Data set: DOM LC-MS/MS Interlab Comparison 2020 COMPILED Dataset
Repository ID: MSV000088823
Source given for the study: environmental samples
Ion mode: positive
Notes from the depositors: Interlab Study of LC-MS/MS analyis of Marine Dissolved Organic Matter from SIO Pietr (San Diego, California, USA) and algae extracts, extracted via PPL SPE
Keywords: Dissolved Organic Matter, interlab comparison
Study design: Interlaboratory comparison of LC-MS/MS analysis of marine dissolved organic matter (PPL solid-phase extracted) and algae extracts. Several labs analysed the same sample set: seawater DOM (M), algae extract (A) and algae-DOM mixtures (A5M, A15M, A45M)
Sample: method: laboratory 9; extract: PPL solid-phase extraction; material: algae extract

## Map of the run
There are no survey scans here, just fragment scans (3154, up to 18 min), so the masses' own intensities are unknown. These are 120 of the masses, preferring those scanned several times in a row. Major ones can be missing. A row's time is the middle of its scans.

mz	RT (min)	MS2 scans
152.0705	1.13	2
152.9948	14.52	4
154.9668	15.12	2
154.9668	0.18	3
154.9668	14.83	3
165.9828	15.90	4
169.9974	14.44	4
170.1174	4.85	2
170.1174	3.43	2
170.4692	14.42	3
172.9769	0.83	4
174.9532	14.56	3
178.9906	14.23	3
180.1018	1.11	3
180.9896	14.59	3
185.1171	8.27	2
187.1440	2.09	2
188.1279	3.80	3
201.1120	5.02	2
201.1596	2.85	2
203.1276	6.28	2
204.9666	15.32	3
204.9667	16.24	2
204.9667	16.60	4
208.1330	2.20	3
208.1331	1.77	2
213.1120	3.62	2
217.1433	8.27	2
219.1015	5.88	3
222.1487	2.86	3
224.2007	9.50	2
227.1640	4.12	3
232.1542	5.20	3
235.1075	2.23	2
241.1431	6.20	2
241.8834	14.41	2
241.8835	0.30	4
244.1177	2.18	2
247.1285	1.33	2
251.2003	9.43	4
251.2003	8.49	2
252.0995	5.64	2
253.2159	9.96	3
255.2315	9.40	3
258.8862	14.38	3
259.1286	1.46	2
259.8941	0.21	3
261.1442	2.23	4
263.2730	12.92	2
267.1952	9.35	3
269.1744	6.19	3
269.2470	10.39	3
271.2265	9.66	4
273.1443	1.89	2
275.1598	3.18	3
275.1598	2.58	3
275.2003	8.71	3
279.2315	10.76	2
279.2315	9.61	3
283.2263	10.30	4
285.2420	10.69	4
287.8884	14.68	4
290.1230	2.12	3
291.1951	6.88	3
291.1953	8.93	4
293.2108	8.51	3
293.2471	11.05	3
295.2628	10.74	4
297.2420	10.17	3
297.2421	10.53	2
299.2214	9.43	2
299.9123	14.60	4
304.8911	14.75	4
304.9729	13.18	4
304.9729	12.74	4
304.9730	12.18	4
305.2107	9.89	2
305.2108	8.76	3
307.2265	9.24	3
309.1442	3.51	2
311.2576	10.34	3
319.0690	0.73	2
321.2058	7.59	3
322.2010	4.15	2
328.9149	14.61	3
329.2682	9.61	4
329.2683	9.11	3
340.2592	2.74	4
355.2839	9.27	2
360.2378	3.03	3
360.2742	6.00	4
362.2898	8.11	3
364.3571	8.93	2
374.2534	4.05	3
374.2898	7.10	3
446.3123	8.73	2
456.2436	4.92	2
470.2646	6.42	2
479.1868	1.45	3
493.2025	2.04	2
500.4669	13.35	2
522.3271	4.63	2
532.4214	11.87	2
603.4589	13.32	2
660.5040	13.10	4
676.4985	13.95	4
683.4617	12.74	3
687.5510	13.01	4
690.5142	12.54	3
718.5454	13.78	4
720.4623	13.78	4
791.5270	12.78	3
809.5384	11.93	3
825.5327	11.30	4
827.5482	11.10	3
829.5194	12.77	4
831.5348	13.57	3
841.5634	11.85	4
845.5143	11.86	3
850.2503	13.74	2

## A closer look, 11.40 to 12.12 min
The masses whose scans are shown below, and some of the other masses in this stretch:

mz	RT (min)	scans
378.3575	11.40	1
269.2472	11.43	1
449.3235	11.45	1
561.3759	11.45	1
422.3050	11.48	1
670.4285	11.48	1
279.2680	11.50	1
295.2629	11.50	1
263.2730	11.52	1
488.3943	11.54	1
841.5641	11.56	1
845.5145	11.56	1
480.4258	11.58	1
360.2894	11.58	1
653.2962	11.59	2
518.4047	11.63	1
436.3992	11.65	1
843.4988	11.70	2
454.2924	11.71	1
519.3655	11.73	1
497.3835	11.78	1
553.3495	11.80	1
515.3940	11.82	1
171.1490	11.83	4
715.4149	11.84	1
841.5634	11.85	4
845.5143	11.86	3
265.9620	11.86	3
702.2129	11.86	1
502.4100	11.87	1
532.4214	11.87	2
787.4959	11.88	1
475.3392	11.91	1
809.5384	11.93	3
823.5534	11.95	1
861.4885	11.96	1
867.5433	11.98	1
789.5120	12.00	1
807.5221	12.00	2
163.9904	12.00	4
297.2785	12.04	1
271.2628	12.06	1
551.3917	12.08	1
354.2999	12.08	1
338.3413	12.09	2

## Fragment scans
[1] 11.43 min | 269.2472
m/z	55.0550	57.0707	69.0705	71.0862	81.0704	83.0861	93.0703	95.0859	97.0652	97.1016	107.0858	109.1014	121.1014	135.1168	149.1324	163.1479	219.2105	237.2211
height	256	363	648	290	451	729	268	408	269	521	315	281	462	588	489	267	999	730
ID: The ion is C17H33O2+. Likely class: Fatty Acyls.
Assigned peaks:
- 237.2211 C16H29O+ (loss of CH4O)
- 219.2105 C16H27+
- 135.1168 C10H15+
- 121.1014 C9H13+
- 109.1014 C8H13+
- 107.0858 C8H11+
- 97.1016 C7H13+
- 97.0652 C6H9O+
- 95.0859 C7H11+
- 93.0703 C7H9+
- 83.0861 C6H11+
- 81.0704 C6H9+
- 71.0862 C5H11+
- 69.0705 C5H9+
- 57.0707 C4H9+
- 55.0550 C4H7+

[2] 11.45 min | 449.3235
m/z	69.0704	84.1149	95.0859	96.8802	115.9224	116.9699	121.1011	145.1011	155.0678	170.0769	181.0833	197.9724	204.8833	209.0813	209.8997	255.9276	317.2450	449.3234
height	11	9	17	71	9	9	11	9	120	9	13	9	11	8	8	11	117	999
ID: Likely formula C25H46O5 ([M+Na]+, ion C25H46NaO5+). This ion alone may not settle the call.
Assigned peaks:
- 449.3234 C25H46NaO5+ precursor
- 317.2450 C19H34NaO2+
- 181.0833 C8H14NaO3+
- 155.0678 C6H12NaO3+
- 145.1011 C11H13+
- 121.1011 C9H13+
- 95.0859 C7H11+
- 69.0704 C5H9+

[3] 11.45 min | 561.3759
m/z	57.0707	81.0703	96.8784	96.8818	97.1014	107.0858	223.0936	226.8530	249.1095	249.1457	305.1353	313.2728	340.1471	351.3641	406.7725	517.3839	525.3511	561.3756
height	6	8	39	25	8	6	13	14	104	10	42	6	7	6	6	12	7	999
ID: By mass alone: 107.0858 C8H11+, 97.1014 C7H13+, 81.0703 C6H9+.

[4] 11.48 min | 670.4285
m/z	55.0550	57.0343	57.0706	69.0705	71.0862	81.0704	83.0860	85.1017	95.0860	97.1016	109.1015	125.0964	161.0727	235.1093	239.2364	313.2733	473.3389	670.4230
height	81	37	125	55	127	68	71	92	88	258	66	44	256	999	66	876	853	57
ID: Candidate ion formulas, none certain: C32H65NO11P+ 0.77. If C32H65NO11P+: peaks explained: 473.3389 C26H50O5P+, 313.2733 C19H37O3+, 239.2364 C16H31O+, 235.1093 C10H20O4P+, 125.0964 C8H13O+, 109.1015 C8H13+, 97.1016 C7H13+, 95.0860 C7H11+, 85.1017 C6H13+, 83.0860 C6H11+, 81.0704 C6H9+, 71.0862 C5H11+, 69.0705 C5H9+, 57.0706 C4H9+, 55.0550 C4H7+.

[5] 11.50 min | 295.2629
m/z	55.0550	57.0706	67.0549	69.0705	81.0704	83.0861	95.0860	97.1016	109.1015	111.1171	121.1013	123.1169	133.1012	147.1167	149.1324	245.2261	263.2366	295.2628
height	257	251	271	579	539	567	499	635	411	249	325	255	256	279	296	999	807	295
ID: Likely formula C19H34O2 ([M+H]+, ion C19H35O2+). Likely class: Fatty Acyls.
Assigned peaks:
- 295.2628 C19H35O2+ precursor
- 263.2366 C18H31O+ (loss of CH4O)
- 245.2261 C18H29+
- 149.1324 C11H17+
- 147.1167 C11H15+
- 133.1012 C10H13+
- 123.1169 C9H15+
- 121.1013 C9H13+
- 111.1171 C8H15+
- 109.1015 C8H13+
- 97.1016 C7H13+
- 95.0860 C7H11+
- 83.0861 C6H11+
- 81.0704 C6H9+
- 69.0705 C5H9+
- 67.0549 C5H7+
- 57.0706 C4H9+
- 55.0550 C4H7+

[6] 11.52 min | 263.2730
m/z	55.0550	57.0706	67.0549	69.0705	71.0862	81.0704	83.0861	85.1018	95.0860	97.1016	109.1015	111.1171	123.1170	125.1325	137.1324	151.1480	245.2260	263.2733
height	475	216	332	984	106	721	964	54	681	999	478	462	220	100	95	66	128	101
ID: The ion is C19H35+.
Assigned peaks:
- 263.2733 C19H35+ precursor
- 151.1480 C11H19+
- 137.1324 C10H17+
- 125.1325 C9H17+
- 123.1170 C9H15+
- 111.1171 C8H15+
- 109.1015 C8H13+
- 97.1016 C7H13+
- 95.0860 C7H11+
- 85.1018 C6H13+
- 83.0861 C6H11+
- 81.0704 C6H9+
- 71.0862 C5H11+
- 69.0705 C5H9+
- 67.0549 C5H7+
- 57.0706 C4H9+
- 55.0550 C4H7+

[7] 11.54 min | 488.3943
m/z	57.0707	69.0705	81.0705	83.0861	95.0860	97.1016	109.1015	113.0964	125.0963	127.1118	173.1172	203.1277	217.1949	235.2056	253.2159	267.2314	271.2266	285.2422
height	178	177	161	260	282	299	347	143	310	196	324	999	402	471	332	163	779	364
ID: Likely formula C27H50O6 ([M+NH4]+, ion C27H54NO6+).
Assigned peaks:
- 285.2422 C17H33O3+
- 271.2266 C16H31O3+
- 267.2314 C17H31O2+
- 253.2159 C16H29O2+
- 235.2056 C16H27O+
- 217.1949 C16H25+
- 203.1277 C10H19O4+
- 173.1172 C9H17O3+
- 127.1118 C8H15O+
- 125.0963 C8H13O+
- 113.0964 C7H13O+
- 109.1015 C8H13+
- 97.1016 C7H13+
- 95.0860 C7H11+
- 83.0861 C6H11+
- 81.0705 C6H9+
- 69.0705 C5H9+
- 57.0707 C4H9+

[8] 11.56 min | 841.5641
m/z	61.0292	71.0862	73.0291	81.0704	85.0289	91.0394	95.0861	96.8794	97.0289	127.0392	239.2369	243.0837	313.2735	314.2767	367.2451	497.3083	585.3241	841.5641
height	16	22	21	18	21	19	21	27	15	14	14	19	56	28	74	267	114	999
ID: Likely formula C44H82O13 ([M+Na]+, ion C44H82NaO13+). Likely class: Saccharolipids.
Assigned peaks:
- 841.5641 C44H82NaO13+ precursor
- 585.3241 C28H50NaO11+
- 497.3083 C25H46NaO8+
- 367.2451 C19H36NaO5+
- 313.2735 C19H37O3+
- 243.0837 C9H16NaO6+
- 239.2369 C16H31O+
- 127.0392 C6H7O3+
- 97.0289 C5H5O2+
- 95.0861 C7H11+
- 91.0394 C3H7O3+
- 85.0289 C4H5O2+
- 81.0704 C6H9+
- 73.0291 C3H5O2+
- 71.0862 C5H11+
- 61.0292 C2H5O2+

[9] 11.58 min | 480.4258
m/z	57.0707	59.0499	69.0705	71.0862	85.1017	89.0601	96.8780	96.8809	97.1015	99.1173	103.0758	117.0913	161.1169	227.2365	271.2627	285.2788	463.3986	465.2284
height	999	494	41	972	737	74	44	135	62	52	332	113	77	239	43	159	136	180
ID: Likely formula C26H54O6 ([M+NH4]+, ion C26H58NO6+).
Structure candidates for C26H54O6 [M+NH4]+, most likely first:
- CCCCCCCCCCCCOCC(C)OCC(C)OCC(C)OCC(C)OCCO (in silico) (6%)
- CCCCCCCCCCCOCC(C)OCC(C)OCC(C)OCC(C)OCC(C)O (in silico) (5%)
- none of these (89%)
Assigned peaks:
- 227.2365 C15H31O+
- 161.1169 C8H17O3+
- 117.0913 C6H13O2+
- 103.0758 C5H11O2+
- 99.1173 C7H15+
- 97.1015 C7H13+
- 85.1017 C6H13+
- 71.0862 C5H11+
- 69.0705 C5H9+
- 59.0499 C3H7O+
- 57.0707 C4H9+

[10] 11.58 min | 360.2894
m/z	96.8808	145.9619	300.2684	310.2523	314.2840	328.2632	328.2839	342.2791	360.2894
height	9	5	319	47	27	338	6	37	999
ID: The ion is C23H38NO2+.
Assigned peaks:
- 360.2894 C23H38NO2+ precursor
- 342.2791 C23H36NO+ (loss of H2O)
- 328.2632 C22H34NO+ (loss of CH4O)
- 314.2840 C22H36N+ (loss of CH2O2)
- 300.2684 C21H34N+ (loss of C2H4O2)

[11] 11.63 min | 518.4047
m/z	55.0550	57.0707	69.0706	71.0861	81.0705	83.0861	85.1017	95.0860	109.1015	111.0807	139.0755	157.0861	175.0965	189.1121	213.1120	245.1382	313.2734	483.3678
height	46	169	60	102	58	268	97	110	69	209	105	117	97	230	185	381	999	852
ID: Ion formula probably C28H56NO7+.
Assigned peaks:
- 483.3678 C28H51O6+ (loss of H2O + NH3)
- 313.2734 C19H37O3+
- 245.1382 C12H21O5+
- 213.1120 C11H17O4+
- 189.1121 C9H17O4+
- 175.0965 C8H15O4+
- 157.0861 C8H13O3+
- 139.0755 C8H11O2+
- 111.0807 C7H11O+
- 109.1015 C8H13+
- 95.0860 C7H11+
- 85.1017 C6H13+
- 83.0861 C6H11+
- 81.0705 C6H9+
- 71.0861 C5H11+
- 69.0706 C5H9+
- 57.0707 C4H9+
- 55.0550 C4H7+

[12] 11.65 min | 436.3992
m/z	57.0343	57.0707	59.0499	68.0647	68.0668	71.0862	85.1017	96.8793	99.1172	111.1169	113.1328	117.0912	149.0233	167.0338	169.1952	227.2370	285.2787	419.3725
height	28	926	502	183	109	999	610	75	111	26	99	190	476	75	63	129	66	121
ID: Tentatively CCCCCCCCCCCCOCC(C)OCC(C)OCC(C)OCC(C)O or a related isomer (C24H50O5, [M+NH4]+). Likely class: Organooxygen compounds.
Structure candidates for C24H50O5 [M+NH4]+, most likely first:
- CCCCCCCCCCCCOCC(C)OCC(C)OCC(C)OCC(C)O (43%)
- 2-[2-[2-(2-dodecoxypropoxy)propoxy]propoxy]propan-1-ol, CCCCCCCCCCCCOC(C)COC(C)COC(C)COC(C)CO (21%)
- none of these (36%)
Assigned peaks:
- 227.2370 C15H31O+
- 169.1952 C12H25+
- 117.0912 C6H13O2+
- 113.1328 C8H17+
- 99.1172 C7H15+
- 85.1017 C6H13+
- 71.0862 C5H11+
- 59.0499 C3H7O+
- 57.0707 C4H9+

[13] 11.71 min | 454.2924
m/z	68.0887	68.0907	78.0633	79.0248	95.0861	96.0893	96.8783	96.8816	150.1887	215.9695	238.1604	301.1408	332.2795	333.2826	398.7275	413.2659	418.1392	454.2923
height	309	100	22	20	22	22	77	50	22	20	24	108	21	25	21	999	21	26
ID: Ion formula probably C21H45NO7P+. Likely class: Glycerophospholipids.
Assigned peaks:
- 454.2923 C21H45NO7P+ precursor
- 413.2659 C19H42O7P+ (loss of C2H3N)
- 301.1408 C11H26O7P+

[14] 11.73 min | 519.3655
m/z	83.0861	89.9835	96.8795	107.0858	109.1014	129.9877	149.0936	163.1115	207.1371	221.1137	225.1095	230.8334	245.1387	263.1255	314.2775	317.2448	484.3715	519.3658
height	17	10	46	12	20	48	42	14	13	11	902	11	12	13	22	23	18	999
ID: Likely formula C29H52O6 ([M+Na]+, ion C29H52NaO6+). Likely class: Fatty Acyls.
Assigned peaks:
- 519.3658 C29H52NaO6+ precursor
- 225.1095 C10H18NaO4+
- 149.0936 C8H14NaO+

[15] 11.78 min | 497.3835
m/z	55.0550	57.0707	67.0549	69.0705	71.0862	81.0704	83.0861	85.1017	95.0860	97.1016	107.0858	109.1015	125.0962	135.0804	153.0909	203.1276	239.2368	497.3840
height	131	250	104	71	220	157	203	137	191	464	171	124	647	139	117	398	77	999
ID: Elutes with scan 14, and the two masses fit one molecule, C29H52O6, as [M+Na]+ there and [M+H]+ here. So this ion is probably C29H53O6+.
Assigned peaks:
- 497.3840 C29H53O6+ precursor
- 239.2368 C16H31O+
- 203.1276 C10H19O4+
- 153.0909 C9H13O2+
- 135.0804 C9H11O+
- 125.0962 C8H13O+
- 109.1015 C8H13+
- 107.0858 C8H11+
- 97.1016 C7H13+
- 95.0860 C7H11+
- 85.1017 C6H13+
- 83.0861 C6H11+
- 81.0704 C6H9+
- 71.0862 C5H11+
- 69.0705 C5H9+
- 67.0549 C5H7+
- 57.0707 C4H9+
- 55.0550 C4H7+

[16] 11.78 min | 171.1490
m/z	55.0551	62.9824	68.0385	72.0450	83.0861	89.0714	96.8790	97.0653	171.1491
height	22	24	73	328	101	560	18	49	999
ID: Likely formula C9H18N2O ([M+H]+, ion C9H19N2O+).
Structure candidates for C9H18N2O [M+H]+, most likely first:
- 3-Cyclohexyl-1,1-dimethylurea, CN(C)C(=O)NC1CCCCC1 (28%)
- none of these (72%)
Assigned peaks:
- 171.1491 C9H19N2O+ precursor
- 97.0653 C6H9O+ (loss of C3H10N2)
- 89.0714 C3H9N2O+ (loss of C6H10)
- 83.0861 C6H11+ (loss of C3H8N2O)
- 72.0450 C3H6NO+ (loss of C6H13N)

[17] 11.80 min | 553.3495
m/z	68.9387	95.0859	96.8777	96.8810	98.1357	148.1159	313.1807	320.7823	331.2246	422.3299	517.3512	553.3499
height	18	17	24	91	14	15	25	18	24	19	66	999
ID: The ion is C29H54KO7+. This ion alone may not settle the call.

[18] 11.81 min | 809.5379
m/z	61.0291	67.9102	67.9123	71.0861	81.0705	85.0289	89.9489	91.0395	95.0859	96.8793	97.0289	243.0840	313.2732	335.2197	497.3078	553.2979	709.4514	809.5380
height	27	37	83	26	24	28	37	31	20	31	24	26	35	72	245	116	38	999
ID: Ion formula probably C40H82KO13+. This ion alone may not settle the call.

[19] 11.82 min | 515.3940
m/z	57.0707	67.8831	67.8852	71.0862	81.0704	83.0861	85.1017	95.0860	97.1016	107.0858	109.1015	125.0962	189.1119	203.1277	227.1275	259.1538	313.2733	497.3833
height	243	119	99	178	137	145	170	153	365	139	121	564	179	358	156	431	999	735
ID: Likely formula C29H54O7 ([M+H]+, ion C29H55O7+). Likely class: Glycerolipids.
Structure candidates for C29H54O7 [M+H]+, most likely first:
- CCCCCCCCCCCCCCCC(=O)OCC(CO)OC(=O)CCCCCCCC(=O)OC (in silico) (6%)
- CCCCCCCCCCCCCCCC(=O)OC(CO)COC(=O)CCCCCCCC(=O)OC (in silico) (5%)
- none of these (89%)
Assigned peaks:
- 497.3833 C29H53O6+ (loss of H2O)
- 313.2733 C19H37O3+
- 259.1538 C13H23O5+
- 227.1275 C12H19O4+
- 203.1277 C10H19O4+
- 189.1119 C9H17O4+
- 125.0962 C8H13O+
- 109.1015 C8H13+
- 107.0858 C8H11+
- 97.1016 C7H13+
- 95.0860 C7H11+
- 85.1017 C6H13+
- 83.0861 C6H11+
- 81.0704 C6H9+
- 71.0862 C5H11+
- 57.0707 C4H9+

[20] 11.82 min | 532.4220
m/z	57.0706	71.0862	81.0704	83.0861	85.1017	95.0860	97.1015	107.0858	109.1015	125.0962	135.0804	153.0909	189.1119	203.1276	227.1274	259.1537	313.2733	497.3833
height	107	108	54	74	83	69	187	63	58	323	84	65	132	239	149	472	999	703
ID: Comes out with scan 19, and together they fit one molecule, C29H54O7, as [M+H]+ there and [M+NH4]+ here. That would make the ion C29H58NO7+.
Structure candidates for C29H54O7 [M+NH4]+, most likely first:
- CCCCCCCCCCCCCCCC(=O)OCC(CO)OC(=O)CCCCCCCC(=O)OC (in silico) (5%)
- CCCCCCCCCCCCCCCC(=O)OC(CO)COC(=O)CCCCCCCC(=O)OC (in silico) (5%)
- none of these (90%)
Assigned peaks:
- 497.3833 C29H53O6+ (loss of H2O + NH3)
- 313.2733 C19H37O3+
- 259.1537 C13H23O5+
- 227.1274 C12H19O4+
- 203.1276 C10H19O4+
- 189.1119 C9H17O4+
- 153.0909 C9H13O2+
- 135.0804 C9H11O+
- 125.0962 C8H13O+
- 109.1015 C8H13+
- 107.0858 C8H11+
- 97.1015 C7H13+
- 95.0860 C7H11+
- 85.1017 C6H13+
- 83.0861 C6H11+
- 81.0704 C6H9+
- 71.0862 C5H11+
- 57.0706 C4H9+

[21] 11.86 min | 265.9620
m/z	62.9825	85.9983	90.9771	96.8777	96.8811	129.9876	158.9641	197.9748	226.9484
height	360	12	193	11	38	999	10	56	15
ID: Likely inorganic or metal-containing ion.

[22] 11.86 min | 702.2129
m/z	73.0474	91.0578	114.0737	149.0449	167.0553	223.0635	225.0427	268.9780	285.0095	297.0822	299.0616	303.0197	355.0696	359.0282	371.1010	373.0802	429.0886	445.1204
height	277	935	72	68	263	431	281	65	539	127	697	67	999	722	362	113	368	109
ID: Likely siloxane background ion.

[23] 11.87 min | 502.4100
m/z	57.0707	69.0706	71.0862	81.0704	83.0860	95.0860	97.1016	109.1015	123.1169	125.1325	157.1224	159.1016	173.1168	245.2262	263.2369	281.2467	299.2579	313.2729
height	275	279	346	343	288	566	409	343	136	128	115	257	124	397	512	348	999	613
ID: Likely formula C28H52O6 ([M+NH4]+, ion C28H56NO6+).
Assigned peaks:
- 299.2579 C18H35O3+
- 263.2369 C18H31O+
- 245.2262 C18H29+
- 173.1168 C9H17O3+
- 159.1016 C8H15O3+
- 157.1224 C9H17O2+
- 125.1325 C9H17+
- 123.1169 C9H15+
- 109.1015 C8H13+
- 97.1016 C7H13+
- 95.0860 C7H11+
- 83.0860 C6H11+
- 81.0704 C6H9+
- 71.0862 C5H11+
- 69.0706 C5H9+
- 57.0707 C4H9+

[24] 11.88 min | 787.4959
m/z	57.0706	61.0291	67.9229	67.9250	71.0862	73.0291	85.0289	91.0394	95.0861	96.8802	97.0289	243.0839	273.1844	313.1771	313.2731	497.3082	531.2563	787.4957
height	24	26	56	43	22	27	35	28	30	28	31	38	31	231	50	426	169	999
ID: Likely formula C43H72O11 ([M+Na]+, ion C43H72NaO11+).
Assigned peaks:
- 787.4957 C43H72NaO11+ precursor
- 531.2563 C27H40NaO9+
- 497.3082 C25H46NaO8+
- 313.1771 C18H26NaO3+
- 273.1844 C18H25O2+
- 243.0839 C9H16NaO6+
- 97.0289 C5H5O2+
- 95.0861 C7H11+
- 91.0394 C3H7O3+
- 85.0289 C4H5O2+
- 73.0291 C3H5O2+
- 71.0862 C5H11+
- 61.0291 C2H5O2+
- 57.0706 C4H9+

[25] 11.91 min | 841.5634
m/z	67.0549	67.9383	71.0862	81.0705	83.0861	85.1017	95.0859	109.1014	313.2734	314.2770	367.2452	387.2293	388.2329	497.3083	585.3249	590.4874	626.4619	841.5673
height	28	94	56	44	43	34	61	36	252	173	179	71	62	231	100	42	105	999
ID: Likely formula C44H82O13 ([M+Na]+, ion C44H82NaO13+). Likely class: Saccharolipids.
Assigned peaks:
- 841.5673 C44H82NaO13+ precursor
- 585.3249 C28H50NaO11+
- 497.3083 C25H46NaO8+
- 367.2452 C19H36NaO5+
- 313.2734 C19H37O3+
- 109.1014 C8H13+
- 95.0859 C7H11+
- 85.1017 C6H13+
- 83.0861 C6H11+
- 81.0705 C6H9+
- 71.0862 C5H11+
- 67.0549 C5H7+

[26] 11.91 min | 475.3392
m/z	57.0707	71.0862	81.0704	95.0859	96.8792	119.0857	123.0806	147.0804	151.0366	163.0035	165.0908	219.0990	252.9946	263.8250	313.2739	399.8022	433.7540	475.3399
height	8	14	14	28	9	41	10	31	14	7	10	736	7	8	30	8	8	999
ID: Ion formula probably C27H48NaO5+.
Assigned peaks:
- 475.3399 C27H48NaO5+ precursor
- 313.2739 C19H37O3+
- 219.0990 C11H16NaO3+
- 147.0804 C10H11O+
- 119.0857 C9H11+

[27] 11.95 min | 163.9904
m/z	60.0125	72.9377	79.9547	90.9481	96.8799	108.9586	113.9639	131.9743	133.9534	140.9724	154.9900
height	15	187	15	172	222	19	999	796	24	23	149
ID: Likely inorganic or metal-containing ion.

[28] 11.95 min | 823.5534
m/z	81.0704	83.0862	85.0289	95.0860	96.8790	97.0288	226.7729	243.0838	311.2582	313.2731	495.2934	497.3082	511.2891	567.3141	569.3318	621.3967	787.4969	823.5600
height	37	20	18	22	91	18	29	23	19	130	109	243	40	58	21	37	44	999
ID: Ion formula probably C44H80NaO12+. This ion alone may not settle the call.
Assigned peaks:
- 823.5600 C44H80NaO12+ precursor
- 621.3967 C33H58NaO9+
- 567.3141 C28H48NaO10+
- 511.2891 C25H44NaO9+
- 497.3082 C25H46NaO8+
- 495.2934 C25H44NaO8+
- 311.2582 C19H35O3+
- 243.0838 C9H16NaO6+
- 97.0288 C5H5O2+
- 95.0860 C7H11+
- 85.0289 C4H5O2+
- 83.0862 C6H11+
- 81.0704 C6H9+

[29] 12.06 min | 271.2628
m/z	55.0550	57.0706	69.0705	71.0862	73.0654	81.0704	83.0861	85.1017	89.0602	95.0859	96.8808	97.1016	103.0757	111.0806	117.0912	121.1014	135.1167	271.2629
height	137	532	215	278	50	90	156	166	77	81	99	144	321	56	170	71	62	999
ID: Likely formula C17H34O2 ([M+H]+, ion C17H35O2+). Likely class: Fatty Acyls.
Structure candidates for C17H34O2 [M+H]+, most likely first:
- Methyl hexadecanoate, CCCCCCCCCCCCCCCC(=O)OC (19%)
- none of these (81%)
Assigned peaks:
- 271.2629 C17H35O2+ precursor
- 135.1167 C10H15+
- 121.1014 C9H13+
- 117.0912 C6H13O2+
- 111.0806 C7H11O+
- 103.0757 C5H11O2+
- 97.1016 C7H13+
- 95.0859 C7H11+
- 85.1017 C6H13+
- 83.0861 C6H11+
- 81.0704 C6H9+
- 73.0654 C4H9O+
- 71.0862 C5H11+
- 69.0705 C5H9+
- 57.0706 C4H9+
- 55.0550 C4H7+

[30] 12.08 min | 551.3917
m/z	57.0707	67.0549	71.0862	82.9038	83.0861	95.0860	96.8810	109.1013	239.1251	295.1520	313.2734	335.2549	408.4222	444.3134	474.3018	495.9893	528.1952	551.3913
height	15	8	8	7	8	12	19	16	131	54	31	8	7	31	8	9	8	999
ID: Ion formula probably C30H56NaO7+.
Assigned peaks:
- 551.3913 C30H56NaO7+ precursor
- 313.2734 C19H37O3+
- 295.1520 C14H24NaO5+
- 239.1251 C11H20NaO4+
- 109.1013 C8H13+
- 95.0860 C7H11+
- 83.0861 C6H11+
- 71.0862 C5H11+
- 67.0549 C5H7+
- 57.0707 C4H9+

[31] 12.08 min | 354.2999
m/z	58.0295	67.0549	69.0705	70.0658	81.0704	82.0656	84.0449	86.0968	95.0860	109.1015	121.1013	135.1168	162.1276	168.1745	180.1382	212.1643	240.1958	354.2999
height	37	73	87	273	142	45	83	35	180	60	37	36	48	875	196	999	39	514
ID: The ion is C21H40NO3+.
Assigned peaks:
- 354.2999 C21H40NO3+ precursor
- 212.1643 C12H22NO2+
- 180.1382 C11H18NO+
- 168.1745 C11H22N+
- 162.1276 C11H16N+
- 109.1015 C8H13+
- 95.0860 C7H11+
- 84.0449 C4H6NO+
- 82.0656 C5H8N+
- 81.0704 C6H9+
- 70.0658 C4H8N+
- 69.0705 C5H9+
- 67.0549 C5H7+

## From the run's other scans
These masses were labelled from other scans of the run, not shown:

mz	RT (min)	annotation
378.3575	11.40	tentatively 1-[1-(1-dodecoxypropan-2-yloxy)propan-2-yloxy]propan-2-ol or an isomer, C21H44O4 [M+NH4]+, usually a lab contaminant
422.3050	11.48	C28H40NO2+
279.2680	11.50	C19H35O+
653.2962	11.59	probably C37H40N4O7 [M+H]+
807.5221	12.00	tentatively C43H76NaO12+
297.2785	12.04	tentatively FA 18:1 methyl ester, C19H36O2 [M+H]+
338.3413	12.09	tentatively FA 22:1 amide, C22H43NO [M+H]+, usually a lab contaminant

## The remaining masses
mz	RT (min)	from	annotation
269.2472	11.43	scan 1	C17H33O2+
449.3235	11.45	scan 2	probably C25H46O5 [M+Na]+
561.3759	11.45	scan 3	unknown
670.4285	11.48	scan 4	unknown
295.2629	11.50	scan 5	probably C19H34O2 [M+H]+
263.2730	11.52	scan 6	C19H35+
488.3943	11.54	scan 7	probably C27H50O6 [M+NH4]+
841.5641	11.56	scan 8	probably C44H82O13 [M+Na]+
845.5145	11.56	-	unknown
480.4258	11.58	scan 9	probably C26H54O6 [M+NH4]+
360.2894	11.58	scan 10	C23H38NO2+
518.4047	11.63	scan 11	tentatively C28H56NO7+
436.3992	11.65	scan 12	tentatively CCCCCCCCCCCCOCC(C)OCC(C)OCC(C)OCC(C)O or an isomer, C24H50O5 [M+NH4]+, usually a lab contaminant
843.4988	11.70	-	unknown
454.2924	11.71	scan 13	tentatively C21H45NO7P+
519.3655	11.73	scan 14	probably C29H52O6 [M+Na]+
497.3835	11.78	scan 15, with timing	probably [M+H-H2O]+ of the molecule that gives 515.3940 (C29H54O7)
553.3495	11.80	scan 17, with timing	probably [M+K]+ of the molecule that gives 515.3940 (C29H54O7)
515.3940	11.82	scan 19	probably C29H54O7 [M+H]+
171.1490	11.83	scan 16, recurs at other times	probably C9H18N2O [M+H]+ (perhaps background, or a peak's tail)
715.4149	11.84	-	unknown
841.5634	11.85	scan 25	probably C44H82O13 [M+Na]+
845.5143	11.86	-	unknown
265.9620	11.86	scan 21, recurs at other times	probably an inorganic or metal-containing ion (perhaps background, or a peak's tail)
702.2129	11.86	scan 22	probably a siloxane background ion
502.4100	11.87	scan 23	probably C28H52O6 [M+NH4]+
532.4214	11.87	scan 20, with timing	probably [M+NH4]+ of the molecule that gives 515.3940 (C29H54O7)
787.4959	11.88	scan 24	probably C43H72O11 [M+Na]+
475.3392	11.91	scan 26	tentatively C27H48NaO5+
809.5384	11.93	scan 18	tentatively C40H82KO13+
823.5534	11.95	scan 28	tentatively C44H80NaO12+
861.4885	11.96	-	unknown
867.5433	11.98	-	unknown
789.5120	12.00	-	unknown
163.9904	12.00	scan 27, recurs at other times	probably an inorganic or metal-containing ion (perhaps background, or a peak's tail)
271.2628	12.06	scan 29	probably C17H34O2 [M+H]+
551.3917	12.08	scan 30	tentatively C30H56NaO7+
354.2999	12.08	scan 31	C21H40NO3+

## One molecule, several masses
- At 11.82 min, 4 masses probably come from one molecule, C29H54O7: 515.3940 [M+H]+, 532.4214 [M+NH4]+, 553.3495 [M+K]+ and 497.3835 [M+H-H2O]+.